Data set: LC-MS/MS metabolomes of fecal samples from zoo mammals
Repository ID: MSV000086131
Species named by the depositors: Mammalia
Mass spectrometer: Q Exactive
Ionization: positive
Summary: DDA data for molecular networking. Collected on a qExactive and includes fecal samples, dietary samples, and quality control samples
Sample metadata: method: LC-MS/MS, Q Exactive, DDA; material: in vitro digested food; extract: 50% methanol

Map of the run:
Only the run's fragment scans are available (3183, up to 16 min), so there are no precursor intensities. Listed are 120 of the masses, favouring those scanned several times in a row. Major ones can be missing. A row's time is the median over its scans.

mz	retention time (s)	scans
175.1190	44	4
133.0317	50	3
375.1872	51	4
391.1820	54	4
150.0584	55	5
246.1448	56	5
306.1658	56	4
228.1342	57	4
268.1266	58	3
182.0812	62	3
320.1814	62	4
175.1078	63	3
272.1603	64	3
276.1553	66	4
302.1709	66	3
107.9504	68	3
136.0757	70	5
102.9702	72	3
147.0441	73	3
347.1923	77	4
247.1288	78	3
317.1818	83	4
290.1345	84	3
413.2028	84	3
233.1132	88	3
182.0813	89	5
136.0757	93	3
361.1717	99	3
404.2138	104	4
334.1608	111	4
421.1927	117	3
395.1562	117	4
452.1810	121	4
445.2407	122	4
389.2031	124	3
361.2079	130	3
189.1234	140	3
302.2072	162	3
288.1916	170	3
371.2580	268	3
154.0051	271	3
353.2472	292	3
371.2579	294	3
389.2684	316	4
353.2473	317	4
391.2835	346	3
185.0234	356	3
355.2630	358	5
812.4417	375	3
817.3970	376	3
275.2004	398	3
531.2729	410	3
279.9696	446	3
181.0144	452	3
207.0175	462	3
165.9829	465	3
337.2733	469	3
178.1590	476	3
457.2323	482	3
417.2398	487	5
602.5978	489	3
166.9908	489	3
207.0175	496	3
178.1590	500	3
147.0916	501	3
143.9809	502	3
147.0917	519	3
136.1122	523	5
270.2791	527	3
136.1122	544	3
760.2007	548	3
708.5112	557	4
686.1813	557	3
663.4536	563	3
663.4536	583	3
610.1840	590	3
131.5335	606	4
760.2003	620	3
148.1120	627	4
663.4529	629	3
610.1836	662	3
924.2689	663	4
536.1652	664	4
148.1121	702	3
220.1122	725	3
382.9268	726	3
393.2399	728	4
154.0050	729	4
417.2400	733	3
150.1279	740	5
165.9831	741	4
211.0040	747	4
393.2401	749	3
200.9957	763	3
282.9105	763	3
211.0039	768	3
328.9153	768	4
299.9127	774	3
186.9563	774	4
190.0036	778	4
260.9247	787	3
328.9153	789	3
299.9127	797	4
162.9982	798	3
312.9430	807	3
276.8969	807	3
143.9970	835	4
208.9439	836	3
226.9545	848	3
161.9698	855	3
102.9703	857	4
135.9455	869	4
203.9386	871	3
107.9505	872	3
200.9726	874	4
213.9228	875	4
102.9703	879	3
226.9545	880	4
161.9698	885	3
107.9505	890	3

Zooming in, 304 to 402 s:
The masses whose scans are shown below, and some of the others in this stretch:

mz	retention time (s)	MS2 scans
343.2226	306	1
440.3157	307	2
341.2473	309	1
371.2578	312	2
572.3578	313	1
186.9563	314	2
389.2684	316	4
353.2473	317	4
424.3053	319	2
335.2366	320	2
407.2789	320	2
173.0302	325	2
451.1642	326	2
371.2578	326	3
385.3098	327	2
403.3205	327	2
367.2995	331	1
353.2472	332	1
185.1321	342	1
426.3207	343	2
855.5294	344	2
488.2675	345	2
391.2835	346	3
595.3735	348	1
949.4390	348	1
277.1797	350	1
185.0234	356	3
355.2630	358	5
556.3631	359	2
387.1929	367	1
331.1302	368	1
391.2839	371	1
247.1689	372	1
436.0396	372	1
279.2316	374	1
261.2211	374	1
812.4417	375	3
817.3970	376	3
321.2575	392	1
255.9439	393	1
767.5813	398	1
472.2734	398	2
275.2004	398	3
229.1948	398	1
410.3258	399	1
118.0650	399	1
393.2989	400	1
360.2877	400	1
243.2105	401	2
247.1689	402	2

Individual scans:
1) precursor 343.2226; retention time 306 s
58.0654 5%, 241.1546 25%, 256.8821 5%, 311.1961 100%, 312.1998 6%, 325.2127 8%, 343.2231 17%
Best ion formula, uncertain: C17H31N2O5+. (p = 0.79).
Peak formulas, by exact mass:
- 58.0654 C3H8N+
- 241.1546 C12H21N2O3+
- 311.1961 C16H27N2O4+ loss of CH4O
- 325.2127 C17H29N2O4+ loss of H2O
- 343.2231 C17H31N2O5+ precursor

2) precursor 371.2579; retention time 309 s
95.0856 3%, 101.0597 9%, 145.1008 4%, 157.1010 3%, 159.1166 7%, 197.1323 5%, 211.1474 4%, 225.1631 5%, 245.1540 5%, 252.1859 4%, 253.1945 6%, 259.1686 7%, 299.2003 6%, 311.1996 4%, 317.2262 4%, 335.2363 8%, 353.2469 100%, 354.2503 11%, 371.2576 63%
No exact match. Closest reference: Cygnocholic acid, CC(CCC(=O)O)C1CC(O)C2C3C(O)CC4CC(O)CCC4(C)C3CCC12C ([M+H-2H2O]+ 373.2737), shifted by -2.0157 (-H2). That gives C24H35O3+. The scaffold is a hypothesis.
Peak formulas, by exact mass:
- 95.0856 C7H11+
- 145.1008 C11H13+
- 157.1010 C12H13+
- 159.1166 C12H15+
- 197.1323 C15H17+
- 211.1474 C16H19+
- 225.1631 C17H21+
- 245.1540 C16H21O2+
- 253.1945 C19H25+
- 259.1686 C17H23O2+
- 299.2003 C20H27O2+ loss of C4H8O
- 311.1996 C21H27O2+ loss of C3H8O
- 317.2262 C24H29+ loss of 3 H2O
- 335.2363 C24H31O+ loss of 2 H2O
- 353.2469 C24H33O2+ loss of H2O
- 371.2576 C24H35O3+ precursor

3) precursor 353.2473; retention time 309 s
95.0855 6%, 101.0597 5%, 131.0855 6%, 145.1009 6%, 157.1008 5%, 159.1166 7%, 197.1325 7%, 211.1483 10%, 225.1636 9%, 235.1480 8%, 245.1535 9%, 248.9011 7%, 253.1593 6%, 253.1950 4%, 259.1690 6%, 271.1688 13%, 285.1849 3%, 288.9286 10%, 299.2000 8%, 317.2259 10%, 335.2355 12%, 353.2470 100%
Composition C24H33O2+; not identified further. (p = 0.99).
Peak formulas, by exact mass:
- 95.0855 C7H11+
- 101.0597 C5H9O2+
- 131.0855 C10H11+
- 145.1009 C11H13+
- 157.1008 C12H13+
- 159.1166 C12H15+
- 197.1325 C15H17+
- 211.1483 C16H19+
- 225.1636 C17H21+
- 235.1480 C18H19+
- 245.1535 C16H21O2+
- 253.1593 C18H21O+
- 253.1950 C19H25+
- 259.1690 C17H23O2+ loss of C7H10
- 271.1688 C18H23O2+ loss of C6H10
- 285.1849 C19H25O2+ loss of C5H8
- 299.2000 C20H27O2+ loss of C4H6
- 317.2259 C24H29+ loss of 2 H2O
- 353.2470 C24H33O2+ precursor

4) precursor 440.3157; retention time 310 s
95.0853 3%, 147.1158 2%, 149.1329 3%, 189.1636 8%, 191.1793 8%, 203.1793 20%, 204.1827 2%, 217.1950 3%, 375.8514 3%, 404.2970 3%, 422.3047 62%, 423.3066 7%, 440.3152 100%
Composition C28H42NO3+; not identified further. (p = 0.99).
Peak formulas, by exact mass:
- 95.0853 C7H11+
- 149.1329 C11H17+
- 189.1636 C14H21+
- 191.1793 C14H23+
- 203.1793 C15H23+
- 217.1950 C16H25+
- 422.3047 C28H40NO2+ loss of H2O
- 440.3152 C28H42NO3+ precursor

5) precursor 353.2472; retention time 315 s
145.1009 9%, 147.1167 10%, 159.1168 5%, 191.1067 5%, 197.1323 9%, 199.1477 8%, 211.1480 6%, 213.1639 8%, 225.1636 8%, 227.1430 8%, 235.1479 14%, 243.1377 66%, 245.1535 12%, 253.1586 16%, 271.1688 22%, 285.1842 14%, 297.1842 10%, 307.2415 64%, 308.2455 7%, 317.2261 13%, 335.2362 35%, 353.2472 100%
Composition C24H33O2+; not identified further. (p = 1.00). Likely class: Steroids and steroid derivatives.
Peak formulas, by exact mass:
- 145.1009 C11H13+
- 147.1167 C11H15+
- 159.1168 C12H15+
- 191.1067 C12H15O2+
- 197.1323 C15H17+
- 199.1477 C15H19+
- 211.1480 C16H19+
- 213.1639 C16H21+
- 225.1636 C17H21+
- 227.1430 C16H19O+
- 235.1479 C18H19+
- 243.1377 C16H19O2+
- 245.1535 C16H21O2+
- 253.1586 C18H21O+
- 271.1688 C18H23O2+ loss of C6H10
- 285.1842 C19H25O2+ loss of C5H8
- 297.1842 C20H25O2+ loss of C4H8
- 307.2415 C23H31+ loss of CH2O2
- 317.2261 C24H29+ loss of 2 H2O
- 335.2362 C24H31O+ loss of H2O
- 353.2472 C24H33O2+ precursor

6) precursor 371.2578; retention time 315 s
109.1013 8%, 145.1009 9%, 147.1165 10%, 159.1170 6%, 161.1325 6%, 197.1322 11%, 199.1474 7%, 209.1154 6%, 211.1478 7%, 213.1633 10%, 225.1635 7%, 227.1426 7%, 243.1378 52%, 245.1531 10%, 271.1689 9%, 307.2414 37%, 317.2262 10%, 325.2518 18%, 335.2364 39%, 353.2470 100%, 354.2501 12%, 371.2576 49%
Composition C24H35O3+; not identified further. A better scan would help confirm this. (p = 0.98).
Peak formulas, by exact mass:
- 109.1013 C8H13+
- 145.1009 C11H13+
- 147.1165 C11H15+
- 159.1170 C12H15+
- 161.1325 C12H17+
- 197.1322 C15H17+
- 199.1474 C15H19+
- 211.1478 C16H19+
- 213.1633 C16H21+
- 225.1635 C17H21+
- 227.1426 C16H19O+
- 243.1378 C16H19O2+
- 245.1531 C16H21O2+
- 271.1689 C18H23O2+
- 307.2414 C23H31+ loss of CH2O2 + H2O
- 317.2262 C24H29+ loss of 3 H2O
- 325.2518 C23H33O+ loss of CH2O2
- 335.2364 C24H31O+ loss of 2 H2O
- 353.2470 C24H33O2+ loss of H2O
- 371.2576 C24H35O3+ precursor

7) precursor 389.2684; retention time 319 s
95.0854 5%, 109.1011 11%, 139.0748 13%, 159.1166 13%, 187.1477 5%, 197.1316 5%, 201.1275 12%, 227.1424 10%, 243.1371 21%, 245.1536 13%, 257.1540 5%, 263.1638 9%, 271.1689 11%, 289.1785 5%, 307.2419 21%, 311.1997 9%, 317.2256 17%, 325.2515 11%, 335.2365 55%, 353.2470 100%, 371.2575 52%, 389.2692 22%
Composition C24H37O4+; not identified further. (p = 1.00). Likely class: Steroids and steroid derivatives.
Peak formulas, by exact mass:
- 95.0854 C7H11+
- 109.1011 C8H13+
- 139.0748 C8H11O2+
- 159.1166 C12H15+
- 187.1477 C14H19+
- 197.1316 C15H17+
- 201.1275 C14H17O+
- 227.1424 C16H19O+
- 243.1371 C16H19O2+
- 245.1536 C16H21O2+
- 257.1540 C17H21O2+
- 263.1638 C16H23O3+
- 271.1689 C18H23O2+
- 307.2419 C23H31+
- 311.1997 C21H27O2+
- 317.2256 C24H29+
- 325.2515 C23H33O+ loss of CH2O2 + H2O
- 335.2365 C24H31O+ loss of 3 H2O
- 353.2470 C24H33O2+ loss of 2 H2O
- 371.2575 C24H35O3+ loss of H2O
- 389.2692 C24H37O4+ precursor

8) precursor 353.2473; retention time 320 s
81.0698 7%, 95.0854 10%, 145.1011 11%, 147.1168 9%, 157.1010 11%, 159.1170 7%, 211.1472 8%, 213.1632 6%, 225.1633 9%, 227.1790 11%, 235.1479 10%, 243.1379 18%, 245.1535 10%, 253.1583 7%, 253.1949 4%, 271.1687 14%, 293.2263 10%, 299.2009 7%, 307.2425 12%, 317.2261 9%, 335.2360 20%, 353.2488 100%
Composition C24H33O2+; not identified further. (p = 1.00).
Peak formulas, by exact mass:
- 81.0698 C6H9+
- 95.0854 C7H11+
- 145.1011 C11H13+
- 147.1168 C11H15+
- 157.1010 C12H13+
- 159.1170 C12H15+
- 211.1472 C16H19+
- 213.1632 C16H21+
- 225.1633 C17H21+
- 227.1790 C17H23+
- 235.1479 C18H19+
- 243.1379 C16H19O2+
- 245.1535 C16H21O2+
- 253.1583 C18H21O+
- 253.1949 C19H25+
- 271.1687 C18H23O2+ loss of C6H10
- 293.2263 C22H29+ loss of C2H4O2
- 299.2009 C20H27O2+ loss of C4H6
- 307.2425 C23H31+ loss of CH2O2
- 317.2261 C24H29+ loss of 2 H2O
- 335.2360 C24H31O+ loss of H2O
- 353.2488 C24H33O2+ precursor

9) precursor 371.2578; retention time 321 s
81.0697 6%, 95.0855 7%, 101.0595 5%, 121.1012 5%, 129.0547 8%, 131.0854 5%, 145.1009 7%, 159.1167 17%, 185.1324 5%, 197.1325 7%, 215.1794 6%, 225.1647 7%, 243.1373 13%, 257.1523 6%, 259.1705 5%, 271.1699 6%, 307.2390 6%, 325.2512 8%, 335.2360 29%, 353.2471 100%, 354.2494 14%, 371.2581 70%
Composition C24H35O3+; not identified further. (p = 1.00). Likely class: Steroids and steroid derivatives.
Peak formulas, by exact mass:
- 81.0697 C6H9+
- 95.0855 C7H11+
- 101.0595 C5H9O2+
- 121.1012 C9H13+
- 129.0547 C6H9O3+
- 131.0854 C10H11+
- 145.1009 C11H13+
- 159.1167 C12H15+
- 185.1324 C14H17+
- 197.1325 C15H17+
- 215.1794 C16H23+
- 243.1373 C16H19O2+
- 271.1699 C18H23O2+
- 335.2360 C24H31O+ loss of 2 H2O
- 353.2471 C24H33O2+ loss of H2O
- 371.2581 C24H35O3+ precursor

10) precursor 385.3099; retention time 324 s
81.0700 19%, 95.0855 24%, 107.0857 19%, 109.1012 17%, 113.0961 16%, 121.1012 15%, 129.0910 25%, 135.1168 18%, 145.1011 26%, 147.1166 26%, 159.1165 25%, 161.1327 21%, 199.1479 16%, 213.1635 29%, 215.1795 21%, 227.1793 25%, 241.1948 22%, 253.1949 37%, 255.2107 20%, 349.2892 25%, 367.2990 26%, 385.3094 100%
Composition C26H41O2+; not identified further. (p = 1.00). Likely class: Steroids and steroid derivatives.
Peak formulas, by exact mass:
- 81.0700 C6H9+
- 95.0855 C7H11+
- 107.0857 C8H11+
- 109.1012 C8H13+
- 113.0961 C7H13O+
- 121.1012 C9H13+
- 129.0910 C7H13O2+
- 135.1168 C10H15+
- 145.1011 C11H13+
- 147.1166 C11H15+
- 159.1165 C12H15+
- 161.1327 C12H17+
- 199.1479 C15H19+
- 213.1635 C16H21+
- 215.1795 C16H23+
- 227.1793 C17H23+
- 241.1948 C18H25+
- 253.1949 C19H25+
- 255.2107 C19H27+
- 349.2892 C26H37+ loss of 2 H2O
- 367.2990 C26H39O+ loss of H2O
- 385.3094 C26H41O2+ precursor

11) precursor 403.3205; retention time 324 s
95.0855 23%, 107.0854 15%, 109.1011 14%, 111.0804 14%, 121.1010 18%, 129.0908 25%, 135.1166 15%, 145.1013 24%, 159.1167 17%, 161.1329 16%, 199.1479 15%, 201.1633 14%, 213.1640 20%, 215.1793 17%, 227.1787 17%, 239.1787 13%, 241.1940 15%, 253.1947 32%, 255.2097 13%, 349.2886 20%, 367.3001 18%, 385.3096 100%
Composition C26H43O3+; not identified further. (p = 1.00).
Peak formulas, by exact mass:
- 95.0855 C7H11+
- 107.0854 C8H11+
- 109.1011 C8H13+
- 111.0804 C7H11O+
- 121.1010 C9H13+
- 129.0908 C7H13O2+
- 135.1166 C10H15+
- 145.1013 C11H13+
- 159.1167 C12H15+
- 161.1329 C12H17+
- 199.1479 C15H19+
- 201.1633 C15H21+
- 213.1640 C16H21+
- 215.1793 C16H23+
- 227.1787 C17H23+
- 241.1940 C18H25+
- 255.2097 C19H27+
- 349.2886 C26H37+ loss of 3 H2O
- 367.3001 C26H39O+ loss of 2 H2O
- 385.3096 C26H41O2+ loss of H2O

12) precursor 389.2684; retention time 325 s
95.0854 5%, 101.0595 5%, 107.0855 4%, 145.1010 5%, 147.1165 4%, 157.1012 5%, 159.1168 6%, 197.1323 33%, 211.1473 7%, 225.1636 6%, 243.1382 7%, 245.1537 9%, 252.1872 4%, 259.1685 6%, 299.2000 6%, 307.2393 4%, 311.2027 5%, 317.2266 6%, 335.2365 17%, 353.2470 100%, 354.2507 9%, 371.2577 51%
[M+H-2H2O]+, C24H40O6, CC(CCC(=O)O)C1CCC2C3C(O)C(O)C4CC(O)CCC4(C)C3CC(O)C12C, 3alpha,6beta,7beta,12alpha-Tetrahydroxy-5beta-cholan-24-oic Acid [level 2] Alternative with the same formula: 1beta-Hydroxycholic acid (CC(CCC(=O)O)C1CCC2C3C(O)CC4CC(O)CC(O)C4(C)C3CC(O)C12C).
Peak formulas, by exact mass:
- 95.0854 C7H11+
- 107.0855 C8H11+
- 145.1010 C11H13+
- 147.1165 C11H15+
- 157.1012 C12H13+
- 159.1168 C12H15+
- 197.1323 C15H17+
- 211.1473 C16H19+
- 225.1636 C17H21+
- 245.1537 C16H21O2+
- 259.1685 C17H23O2+
- 299.2000 C20H27O2+ loss of C4H10O2
- 317.2266 C24H29+
- 335.2365 C24H31O+ loss of 3 H2O
- 353.2470 C24H33O2+ loss of 2 H2O
- 371.2577 C24H35O3+ loss of H2O

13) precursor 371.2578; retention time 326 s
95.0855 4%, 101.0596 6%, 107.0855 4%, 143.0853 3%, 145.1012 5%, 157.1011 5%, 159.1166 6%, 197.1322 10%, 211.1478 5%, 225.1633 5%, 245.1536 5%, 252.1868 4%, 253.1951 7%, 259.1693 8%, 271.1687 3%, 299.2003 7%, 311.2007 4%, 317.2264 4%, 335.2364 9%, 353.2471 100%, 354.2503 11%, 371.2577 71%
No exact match. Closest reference: Cygnocholic acid, CC(CCC(=O)O)C1CC(O)C2C3C(O)CC4CC(O)CCC4(C)C3CCC12C ([M+H-2H2O]+ 373.2737), shifted by -2.0157 (-H2). Ion formula C24H35O3+. The formula is firmer than the structure.
Peak formulas, by exact mass:
- 95.0855 C7H11+
- 107.0855 C8H11+
- 143.0853 C11H11+
- 145.1012 C11H13+
- 157.1011 C12H13+
- 159.1166 C12H15+
- 197.1322 C15H17+
- 211.1478 C16H19+
- 225.1633 C17H21+
- 245.1536 C16H21O2+
- 253.1951 C19H25+
- 259.1693 C17H23O2+
- 271.1687 C18H23O2+
- 299.2003 C20H27O2+ loss of C4H8O
- 311.2007 C21H27O2+ loss of C3H8O
- 317.2264 C24H29+ loss of 3 H2O
- 335.2364 C24H31O+ loss of 2 H2O
- 353.2471 C24H33O2+ loss of H2O
- 371.2577 C24H35O3+ precursor

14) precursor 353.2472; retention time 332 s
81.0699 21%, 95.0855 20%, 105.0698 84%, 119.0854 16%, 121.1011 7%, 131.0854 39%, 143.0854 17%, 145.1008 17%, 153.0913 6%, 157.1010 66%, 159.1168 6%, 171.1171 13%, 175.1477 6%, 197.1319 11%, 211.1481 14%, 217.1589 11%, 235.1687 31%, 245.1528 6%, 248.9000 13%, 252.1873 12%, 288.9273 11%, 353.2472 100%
Composition C24H33O2+; not identified further. (p = 1.00). Likely class: Steroids and steroid derivatives.
Peak formulas, by exact mass:
- 81.0699 C6H9+
- 95.0855 C7H11+
- 105.0698 C8H9+
- 119.0854 C9H11+
- 121.1011 C9H13+
- 131.0854 C10H11+
- 143.0854 C11H11+
- 145.1008 C11H13+
- 153.0913 C9H13O2+
- 157.1010 C12H13+
- 159.1168 C12H15+
- 171.1171 C13H15+
- 175.1477 C13H19+
- 197.1319 C15H17+
- 211.1481 C16H19+
- 217.1589 C15H21O+
- 235.1687 C15H23O2+
- 245.1528 C16H21O2+
- 252.1873 C19H24+•
- 353.2472 C24H33O2+ precursor

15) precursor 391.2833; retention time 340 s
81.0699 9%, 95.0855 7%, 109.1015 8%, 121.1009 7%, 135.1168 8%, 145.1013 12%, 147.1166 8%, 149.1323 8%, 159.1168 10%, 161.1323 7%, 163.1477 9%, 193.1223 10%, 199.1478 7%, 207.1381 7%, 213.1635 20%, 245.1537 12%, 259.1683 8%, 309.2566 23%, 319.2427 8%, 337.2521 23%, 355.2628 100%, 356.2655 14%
Composition C24H39O4+; not identified further. (p = 1.00).
Peak formulas, by exact mass:
- 81.0699 C6H9+
- 95.0855 C7H11+
- 109.1015 C8H13+
- 121.1009 C9H13+
- 135.1168 C10H15+
- 145.1013 C11H13+
- 147.1166 C11H15+
- 149.1323 C11H17+
- 159.1168 C12H15+
- 161.1323 C12H17+
- 163.1477 C12H19+
- 193.1223 C12H17O2+
- 199.1478 C15H19+
- 207.1381 C13H19O2+
- 213.1635 C16H21+
- 245.1537 C16H21O2+
- 259.1683 C17H23O2+
- 309.2566 C23H33+
- 319.2427 C24H31+
- 337.2521 C24H33O+ loss of 3 H2O
- 355.2628 C24H35O2+ loss of 2 H2O

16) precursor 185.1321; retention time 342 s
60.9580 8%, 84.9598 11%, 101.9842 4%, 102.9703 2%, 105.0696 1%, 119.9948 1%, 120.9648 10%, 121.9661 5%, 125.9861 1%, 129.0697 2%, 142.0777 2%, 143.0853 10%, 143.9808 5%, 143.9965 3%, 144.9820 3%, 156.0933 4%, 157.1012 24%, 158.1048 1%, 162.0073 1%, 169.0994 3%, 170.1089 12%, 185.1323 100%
Composition C14H17+; not identified further.

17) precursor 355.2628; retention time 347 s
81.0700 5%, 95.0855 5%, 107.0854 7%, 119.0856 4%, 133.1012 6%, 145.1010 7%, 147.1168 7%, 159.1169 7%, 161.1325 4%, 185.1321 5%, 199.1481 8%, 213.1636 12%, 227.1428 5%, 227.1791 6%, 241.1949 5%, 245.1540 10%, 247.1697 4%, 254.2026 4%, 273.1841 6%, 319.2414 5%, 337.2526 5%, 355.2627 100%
Composition C24H35O2+; not identified further. (p = 1.00).
Peak formulas, by exact mass:
- 81.0700 C6H9+
- 95.0855 C7H11+
- 107.0854 C8H11+
- 119.0856 C9H11+
- 133.1012 C10H13+
- 145.1010 C11H13+
- 147.1168 C11H15+
- 159.1169 C12H15+
- 161.1325 C12H17+
- 185.1321 C14H17+
- 199.1481 C15H19+
- 213.1636 C16H21+
- 227.1428 C16H19O+
- 227.1791 C17H23+
- 241.1949 C18H25+
- 245.1540 C16H21O2+
- 247.1697 C16H23O2+
- 254.2026 C19H26+•
- 273.1841 C18H25O2+ loss of C6H10
- 319.2414 C24H31+ loss of 2 H2O
- 337.2526 C24H33O+ loss of H2O
- 355.2627 C24H35O2+ precursor

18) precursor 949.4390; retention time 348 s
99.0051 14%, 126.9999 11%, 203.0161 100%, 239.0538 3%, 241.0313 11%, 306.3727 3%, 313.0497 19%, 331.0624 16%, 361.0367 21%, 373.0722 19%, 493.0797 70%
C46H70NaO19+; most likely C46H70O19 as [M+Na]+. No structure assigned. This ion alone may not settle the call. (p = 0.82).
Peak formulas, by exact mass:
- 99.0051 C2H4NaO3+
- 126.9999 C3H4NaO4+
- 203.0161 C5H8NaO7+
- 241.0313 C8H10NaO7+
- 331.0624 C11H16NaO10+
- 361.0367 C11H14NaO12+
- 493.0797 C16H22NaO16+

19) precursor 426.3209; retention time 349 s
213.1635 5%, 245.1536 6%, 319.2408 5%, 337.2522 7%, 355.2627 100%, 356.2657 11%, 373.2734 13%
Neutral formula C24H40O5 ([M+NH4]+); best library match cholic acid, SMILES CC(CCC(=O)O)C1CCC2C3C(O)CC4CC(O)CCC4(C)C3CC(O)C12C.
Peak formulas, by exact mass:
- 213.1635 C16H21+
- 337.2522 C24H33O+
- 355.2627 C24H35O2+

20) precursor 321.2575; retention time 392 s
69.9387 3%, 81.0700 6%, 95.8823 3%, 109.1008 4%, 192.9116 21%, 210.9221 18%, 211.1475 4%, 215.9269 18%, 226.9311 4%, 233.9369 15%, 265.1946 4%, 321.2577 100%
Neutral losses: C4H8 to 265.1946. By mass alone: 109.1008 C8H13+, 81.0700 C6H9+.

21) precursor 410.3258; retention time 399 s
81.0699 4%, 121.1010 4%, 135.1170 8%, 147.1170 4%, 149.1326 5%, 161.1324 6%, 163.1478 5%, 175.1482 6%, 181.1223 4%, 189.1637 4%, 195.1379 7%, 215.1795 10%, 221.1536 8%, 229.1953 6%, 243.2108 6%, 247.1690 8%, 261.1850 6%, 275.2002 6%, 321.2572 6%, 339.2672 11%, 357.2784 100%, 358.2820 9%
ChenoDeoxyCholic acid, CC(CCC(=O)O)C1CCC2C3C(O)CC4CC(O)CCC4(C)C3CCC12C or a close isomer (C24H40O4, [M+NH4]+). (p = 0.92).
Peak formulas, by exact mass:
- 135.1170 C10H15+
- 149.1326 C11H17+
- 161.1324 C12H17+
- 163.1478 C12H19+
- 175.1482 C13H19+
- 181.1223 C11H17O2+
- 195.1379 C12H19O2+
- 215.1795 C16H23+
- 221.1536 C14H21O2+
- 321.2572 C24H33+
- 339.2672 C24H35O+
- 357.2784 C24H37O2+ loss of 2 H2O + NH3

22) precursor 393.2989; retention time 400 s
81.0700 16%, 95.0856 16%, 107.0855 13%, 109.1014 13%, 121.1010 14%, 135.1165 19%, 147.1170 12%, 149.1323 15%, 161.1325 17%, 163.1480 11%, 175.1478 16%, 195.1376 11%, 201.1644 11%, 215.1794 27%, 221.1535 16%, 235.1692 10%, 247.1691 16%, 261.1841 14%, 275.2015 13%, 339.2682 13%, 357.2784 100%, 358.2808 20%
Elutes with scan 21, and the two masses fit one molecule, C24H40O4, as [M+NH4]+ there and [M+H]+ here. From this scan alone: Tentatively Deoxycholic acid, CC(CCC(=O)O)C1CCC2C3CCC4CC(O)CCC4(C)C3CC(O)C12C or a related isomer (C24H40O4, [M+H]+). (p = 0.70).
Possible structures for C24H40O4 [M+H]+ (probability):
- Deoxycholic acid, CC(CCC(=O)O)C1CCC2C3CCC4CC(O)CCC4(C)C3CC(O)C12C, p=0.38
- Hyodeoxycholic acid, CC(CCC(=O)O)C1CCC2C3CC(O)C4CC(O)CCC4(C)C3CCC12C, p=0.11
- ChenoDeoxyCholic acid, CC(CCC(=O)O)C1CCC2C3C(O)CC4CC(O)CCC4(C)C3CCC12C, p=0.11
- CC(CCC(=O)O)C1CCC2C3CCC4CC(O)CCC4(C)C3C(O)CC12C, p=0.04
- something else, p=0.36
Peak formulas, by exact mass:
- 81.0700 C6H9+
- 95.0856 C7H11+
- 107.0855 C8H11+
- 109.1014 C8H13+
- 121.1010 C9H13+
- 135.1165 C10H15+
- 147.1170 C11H15+
- 149.1323 C11H17+
- 161.1325 C12H17+
- 163.1480 C12H19+
- 175.1478 C13H19+
- 195.1376 C12H19O2+
- 201.1644 C15H21+
- 215.1794 C16H23+
- 221.1535 C14H21O2+
- 235.1692 C15H23O2+
- 247.1691 C16H23O2+
- 261.1841 C17H25O2+
- 339.2682 C24H35O+ loss of 3 H2O
- 357.2784 C24H37O2+ loss of 2 H2O

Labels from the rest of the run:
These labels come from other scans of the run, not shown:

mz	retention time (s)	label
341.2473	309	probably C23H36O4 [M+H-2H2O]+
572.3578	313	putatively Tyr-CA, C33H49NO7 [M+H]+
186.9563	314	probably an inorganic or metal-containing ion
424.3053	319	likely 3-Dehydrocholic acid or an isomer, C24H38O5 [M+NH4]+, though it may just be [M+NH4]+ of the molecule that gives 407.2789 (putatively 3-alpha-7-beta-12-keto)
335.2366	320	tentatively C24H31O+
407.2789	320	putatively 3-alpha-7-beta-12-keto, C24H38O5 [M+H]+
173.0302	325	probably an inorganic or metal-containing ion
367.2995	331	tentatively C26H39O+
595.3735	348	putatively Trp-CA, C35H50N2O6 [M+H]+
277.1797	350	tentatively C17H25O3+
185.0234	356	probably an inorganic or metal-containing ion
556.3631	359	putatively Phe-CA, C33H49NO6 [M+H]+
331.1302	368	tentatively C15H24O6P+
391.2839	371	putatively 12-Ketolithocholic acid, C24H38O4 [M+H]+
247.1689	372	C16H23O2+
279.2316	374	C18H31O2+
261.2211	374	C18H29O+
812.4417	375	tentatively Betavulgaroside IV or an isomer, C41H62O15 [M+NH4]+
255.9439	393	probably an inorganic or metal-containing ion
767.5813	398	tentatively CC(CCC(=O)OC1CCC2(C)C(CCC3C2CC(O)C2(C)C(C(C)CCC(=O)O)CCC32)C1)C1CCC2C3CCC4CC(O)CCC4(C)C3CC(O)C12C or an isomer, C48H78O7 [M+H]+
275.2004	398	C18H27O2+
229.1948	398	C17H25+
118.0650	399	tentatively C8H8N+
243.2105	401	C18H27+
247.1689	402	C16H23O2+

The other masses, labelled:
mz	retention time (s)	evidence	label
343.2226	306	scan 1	tentatively C17H31N2O5+
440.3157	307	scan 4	C28H42NO3+
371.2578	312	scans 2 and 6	C24H35O3+
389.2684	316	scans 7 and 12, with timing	putatively 3alpha,6beta,7beta,12alpha-Tetrahydroxy-5beta-cholan-24-oic Acid or an isomer, C24H40O6 [M+H-2H2O]+, though it may just be [M+H-H2O]+ of the molecule that gives 407.2789 (putatively 3-alpha-7-beta-12-keto)
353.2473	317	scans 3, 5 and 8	C24H33O2+
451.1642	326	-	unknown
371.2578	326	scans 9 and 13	C24H35O3+
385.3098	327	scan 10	C26H41O2+
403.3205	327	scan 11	C26H43O3+
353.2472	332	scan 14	C24H33O2+
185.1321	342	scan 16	probably C14H17+
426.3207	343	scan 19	putatively cholic acid, C24H40O5 [M+NH4]+
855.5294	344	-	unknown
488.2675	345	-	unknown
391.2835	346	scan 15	C24H39O4+
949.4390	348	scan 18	probably C46H70O19 [M+Na]+
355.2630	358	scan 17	C24H35O2+
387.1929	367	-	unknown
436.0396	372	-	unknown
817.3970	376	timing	probably [M+Na]+ of the molecule that gives 812.4417 (tentatively Betavulgaroside IV or an isomer)
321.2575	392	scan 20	unknown
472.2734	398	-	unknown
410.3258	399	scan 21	ChenoDeoxyCholic acid or an isomer, C24H40O4 [M+NH4]+
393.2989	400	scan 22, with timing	tentatively Deoxycholic acid or an isomer, C24H40O4 [M+H]+, though it may just be [M+H]+ of the molecule that gives 410.3258 (ChenoDeoxyCholic acid or an isomer)
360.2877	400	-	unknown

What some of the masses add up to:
- At 375 s, 2 masses probably come from one molecule, tentatively Betavulgaroside IV or an isomer (C41H62O15): 812.4417 [M+NH4]+ and 817.3970 [M+Na]+.